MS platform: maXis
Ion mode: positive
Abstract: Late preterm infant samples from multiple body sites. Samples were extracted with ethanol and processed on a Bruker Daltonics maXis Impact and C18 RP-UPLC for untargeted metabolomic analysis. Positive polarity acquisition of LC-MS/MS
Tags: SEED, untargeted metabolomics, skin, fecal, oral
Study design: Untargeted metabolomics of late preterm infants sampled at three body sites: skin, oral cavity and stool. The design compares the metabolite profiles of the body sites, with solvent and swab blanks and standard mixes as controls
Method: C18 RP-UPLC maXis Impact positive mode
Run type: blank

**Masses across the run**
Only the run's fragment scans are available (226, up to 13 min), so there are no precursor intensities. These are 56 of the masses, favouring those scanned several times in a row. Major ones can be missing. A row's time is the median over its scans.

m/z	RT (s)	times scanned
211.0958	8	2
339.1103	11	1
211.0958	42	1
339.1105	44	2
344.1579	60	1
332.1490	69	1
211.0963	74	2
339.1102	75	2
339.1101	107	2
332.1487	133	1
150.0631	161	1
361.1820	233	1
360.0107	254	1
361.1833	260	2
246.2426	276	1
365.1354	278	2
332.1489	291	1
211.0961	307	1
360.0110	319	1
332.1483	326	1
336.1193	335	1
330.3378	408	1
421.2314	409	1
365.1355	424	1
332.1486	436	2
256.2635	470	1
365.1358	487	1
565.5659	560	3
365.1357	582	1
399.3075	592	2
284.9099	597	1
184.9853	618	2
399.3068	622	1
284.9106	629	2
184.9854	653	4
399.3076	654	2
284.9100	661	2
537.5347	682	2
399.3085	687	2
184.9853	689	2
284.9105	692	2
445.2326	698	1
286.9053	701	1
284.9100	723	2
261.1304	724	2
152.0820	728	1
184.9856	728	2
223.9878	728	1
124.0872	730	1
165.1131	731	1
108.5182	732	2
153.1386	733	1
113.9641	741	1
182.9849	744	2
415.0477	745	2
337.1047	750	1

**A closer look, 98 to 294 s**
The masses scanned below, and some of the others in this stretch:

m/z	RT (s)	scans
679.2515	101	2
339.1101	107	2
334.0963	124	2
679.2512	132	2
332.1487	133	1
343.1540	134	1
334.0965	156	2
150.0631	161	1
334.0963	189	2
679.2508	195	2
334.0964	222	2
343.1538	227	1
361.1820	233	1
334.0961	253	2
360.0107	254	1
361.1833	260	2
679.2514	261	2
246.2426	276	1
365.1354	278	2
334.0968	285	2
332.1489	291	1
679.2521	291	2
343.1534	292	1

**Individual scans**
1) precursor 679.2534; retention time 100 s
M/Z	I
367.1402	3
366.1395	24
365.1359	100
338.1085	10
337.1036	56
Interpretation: Tentative formulas, best first: C40H39O10+, score 0.17.

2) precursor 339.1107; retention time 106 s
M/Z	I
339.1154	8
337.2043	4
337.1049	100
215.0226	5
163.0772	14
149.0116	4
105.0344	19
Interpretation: Tentatively Diethylene glycol dibenzoate, O=C(OCCOCCOC(=O)c1ccccc1)c1ccccc1 (C18H18O5, [M+Na]+). What was isolated is the M+2 isotope of that ion. Estimated probability 0.69.

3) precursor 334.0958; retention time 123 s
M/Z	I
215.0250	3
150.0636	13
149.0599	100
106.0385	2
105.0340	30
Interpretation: No annotation.

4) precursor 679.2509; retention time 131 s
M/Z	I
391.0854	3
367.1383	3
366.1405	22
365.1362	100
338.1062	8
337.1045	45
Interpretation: Tentative formulas, best first: C29H43O18+, score 0.08.

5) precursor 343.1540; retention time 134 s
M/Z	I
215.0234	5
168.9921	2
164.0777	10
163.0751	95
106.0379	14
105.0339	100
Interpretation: Tentatively Di(propylene glycol) dibenzoate, CC(COCC(C)OC(=O)c1ccccc1)OC(=O)c1ccccc1 (C20H22O5, [M+H]+). Estimated probability 0.61. Likely class: Benzene and substituted derivatives.
Peak assignments:
  163.0751: C10H11O2+
  105.0339: C7H5O+
Ranked candidates for C20H22O5 [M+H]+:
  0.61 Di(propylene glycol) dibenzoate, CC(COCC(C)OC(=O)c1ccccc1)OC(=O)c1ccccc1
  0.11 2-(2-benzoyloxypropoxy)propyl benzoate, CC(COC(=O)c1ccccc1)OCC(C)OC(=O)c1ccccc1
  0.10 3-(3-benzoyloxypropoxy)propyl benzoate, O=C(OCCCOCCCOC(=O)c1ccccc1)c1ccccc1
  0.09 2-(1-benzoyloxypropan-2-yloxy)propyl benzoate, CC(COC(=O)c1ccccc1)OC(C)COC(=O)c1ccccc1
  0.09 other

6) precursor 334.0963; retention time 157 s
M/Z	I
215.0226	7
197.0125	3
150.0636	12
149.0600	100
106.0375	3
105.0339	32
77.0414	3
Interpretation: Unknown.

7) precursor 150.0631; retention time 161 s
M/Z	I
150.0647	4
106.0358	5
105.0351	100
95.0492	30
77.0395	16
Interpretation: The ion is C9H9O2+. What was isolated is the M+1 isotope of that ion. Estimated probability 0.97.

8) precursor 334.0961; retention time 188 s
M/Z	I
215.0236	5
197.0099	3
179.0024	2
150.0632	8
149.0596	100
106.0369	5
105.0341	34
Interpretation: Unknown.

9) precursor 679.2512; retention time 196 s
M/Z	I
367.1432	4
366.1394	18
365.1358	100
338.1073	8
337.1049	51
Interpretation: Tentative composition C38H40NaO10+. This ion alone may not settle the call. Estimated probability 0.80.

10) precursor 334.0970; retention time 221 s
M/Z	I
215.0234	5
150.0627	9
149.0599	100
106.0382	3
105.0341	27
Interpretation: Not annotated.

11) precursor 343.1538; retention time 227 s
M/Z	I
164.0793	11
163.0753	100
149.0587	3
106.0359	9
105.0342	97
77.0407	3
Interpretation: Tentatively Di(propylene glycol) dibenzoate, CC(COCC(C)OC(=O)c1ccccc1)OC(=O)c1ccccc1 (C20H22O5, [M+H]+). Estimated probability 0.61. Likely class: Benzene and substituted derivatives.
Peak assignments:
  163.0753: C10H11O2+
  105.0342: C7H5O+
Ranked candidates for C20H22O5 [M+H]+:
  0.61 Di(propylene glycol) dibenzoate, CC(COCC(C)OC(=O)c1ccccc1)OC(=O)c1ccccc1
  0.11 2-(2-benzoyloxypropoxy)propyl benzoate, CC(COC(=O)c1ccccc1)OCC(C)OC(=O)c1ccccc1
  0.10 3-(3-benzoyloxypropoxy)propyl benzoate, O=C(OCCCOCCCOC(=O)c1ccccc1)c1ccccc1
  0.09 2-(1-benzoyloxypropan-2-yloxy)propyl benzoate, CC(COC(=O)c1ccccc1)OC(C)COC(=O)c1ccccc1
  0.09 other

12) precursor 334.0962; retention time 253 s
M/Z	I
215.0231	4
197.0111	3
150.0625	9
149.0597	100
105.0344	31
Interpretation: Tentative formulas, best first: C15H17N3O4P+, score 0.11.

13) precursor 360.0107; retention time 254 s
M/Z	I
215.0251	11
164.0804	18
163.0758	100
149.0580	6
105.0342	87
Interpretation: Tentative formulas, best first: C15H10N3O4S2+, score 0.28.

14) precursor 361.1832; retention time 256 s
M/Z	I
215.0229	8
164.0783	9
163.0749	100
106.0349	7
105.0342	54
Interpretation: Tentative composition C20H26NO5+. What was isolated is the M+1 isotope of that ion. Estimated probability 0.75.

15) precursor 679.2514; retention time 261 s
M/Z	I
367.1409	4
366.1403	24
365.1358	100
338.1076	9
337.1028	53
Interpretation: Tentative formulas, best first: C40H39O10+, score 0.12.

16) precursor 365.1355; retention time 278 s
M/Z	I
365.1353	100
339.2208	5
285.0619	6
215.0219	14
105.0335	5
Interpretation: Tentative composition C20H22NaO5+. A better scan would help confirm this.

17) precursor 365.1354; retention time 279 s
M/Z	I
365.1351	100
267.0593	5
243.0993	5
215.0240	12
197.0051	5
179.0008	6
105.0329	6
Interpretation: Tentative composition C20H22NaO5+. A better scan would help confirm this.

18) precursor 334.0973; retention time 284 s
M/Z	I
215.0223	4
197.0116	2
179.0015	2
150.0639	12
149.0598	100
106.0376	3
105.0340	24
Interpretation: No confident match or formula.

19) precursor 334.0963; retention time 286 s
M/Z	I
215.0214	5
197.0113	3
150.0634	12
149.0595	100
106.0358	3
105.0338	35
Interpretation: Tentative formulas, best first: C15H17N3O4P+, score 0.08.

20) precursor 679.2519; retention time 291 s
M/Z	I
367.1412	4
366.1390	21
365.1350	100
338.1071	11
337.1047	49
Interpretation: Tentative formulas, best first: C40H39O10+, score 0.17.

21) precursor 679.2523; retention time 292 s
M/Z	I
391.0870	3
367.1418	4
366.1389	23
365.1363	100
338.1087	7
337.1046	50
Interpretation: Tentative formulas, best first: C33H43O15+, score 0.08.

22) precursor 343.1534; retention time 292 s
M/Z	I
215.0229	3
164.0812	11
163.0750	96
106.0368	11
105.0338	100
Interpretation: Tentatively Di(propylene glycol) dibenzoate, CC(COCC(C)OC(=O)c1ccccc1)OC(=O)c1ccccc1 (C20H22O5, [M+H]+). Estimated probability 0.61.
Peak assignments:
  163.0750: C10H11O2+
  105.0338: C7H5O+
Ranked candidates for C20H22O5 [M+H]+:
  0.61 Di(propylene glycol) dibenzoate, CC(COCC(C)OC(=O)c1ccccc1)OC(=O)c1ccccc1
  0.11 2-(2-benzoyloxypropoxy)propyl benzoate, CC(COC(=O)c1ccccc1)OCC(C)OC(=O)c1ccccc1
  0.10 3-(3-benzoyloxypropoxy)propyl benzoate, O=C(OCCCOCCCOC(=O)c1ccccc1)c1ccccc1
  0.09 2-(1-benzoyloxypropan-2-yloxy)propyl benzoate, CC(COC(=O)c1ccccc1)OC(C)COC(=O)c1ccccc1
  0.09 other

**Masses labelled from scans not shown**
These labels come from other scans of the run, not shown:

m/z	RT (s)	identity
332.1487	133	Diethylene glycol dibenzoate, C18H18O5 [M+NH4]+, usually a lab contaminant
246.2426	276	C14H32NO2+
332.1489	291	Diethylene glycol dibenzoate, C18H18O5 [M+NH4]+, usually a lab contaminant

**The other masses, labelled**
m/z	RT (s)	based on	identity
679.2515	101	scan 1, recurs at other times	unknown (perhaps background, or a peak's tail)
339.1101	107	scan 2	perhaps an isotope peak of C18H18NaO5+
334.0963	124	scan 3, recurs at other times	unknown (perhaps background, or a peak's tail)
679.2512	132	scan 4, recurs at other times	unknown (perhaps background, or a peak's tail)
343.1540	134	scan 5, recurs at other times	tentatively Di(propylene glycol) dibenzoate, C20H22O5 [M+H]+, usually a lab contaminant (perhaps background, or a peak's tail)
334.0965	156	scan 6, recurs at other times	unknown (perhaps background, or a peak's tail)
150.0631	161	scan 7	perhaps an isotope peak of C9H9O2+
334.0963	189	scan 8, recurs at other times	unknown (perhaps background, or a peak's tail)
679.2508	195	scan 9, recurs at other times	tentatively C38H40NaO10+ (perhaps background, or a peak's tail)
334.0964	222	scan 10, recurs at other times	unknown (perhaps background, or a peak's tail)
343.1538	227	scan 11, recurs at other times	tentatively Di(propylene glycol) dibenzoate, C20H22O5 [M+H]+, usually a lab contaminant (perhaps background, or a peak's tail)
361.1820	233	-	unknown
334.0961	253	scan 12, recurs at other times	unknown (perhaps background, or a peak's tail)
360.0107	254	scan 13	unknown
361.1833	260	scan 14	perhaps an isotope peak of C20H26NO5+
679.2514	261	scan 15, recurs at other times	unknown (perhaps background, or a peak's tail)
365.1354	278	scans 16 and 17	tentatively C20H22NaO5+
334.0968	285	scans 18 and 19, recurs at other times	unknown (perhaps background, or a peak's tail)
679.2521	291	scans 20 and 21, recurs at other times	unknown (perhaps background, or a peak's tail)
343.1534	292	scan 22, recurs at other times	tentatively Di(propylene glycol) dibenzoate, C20H22O5 [M+H]+, usually a lab contaminant (perhaps background, or a peak's tail)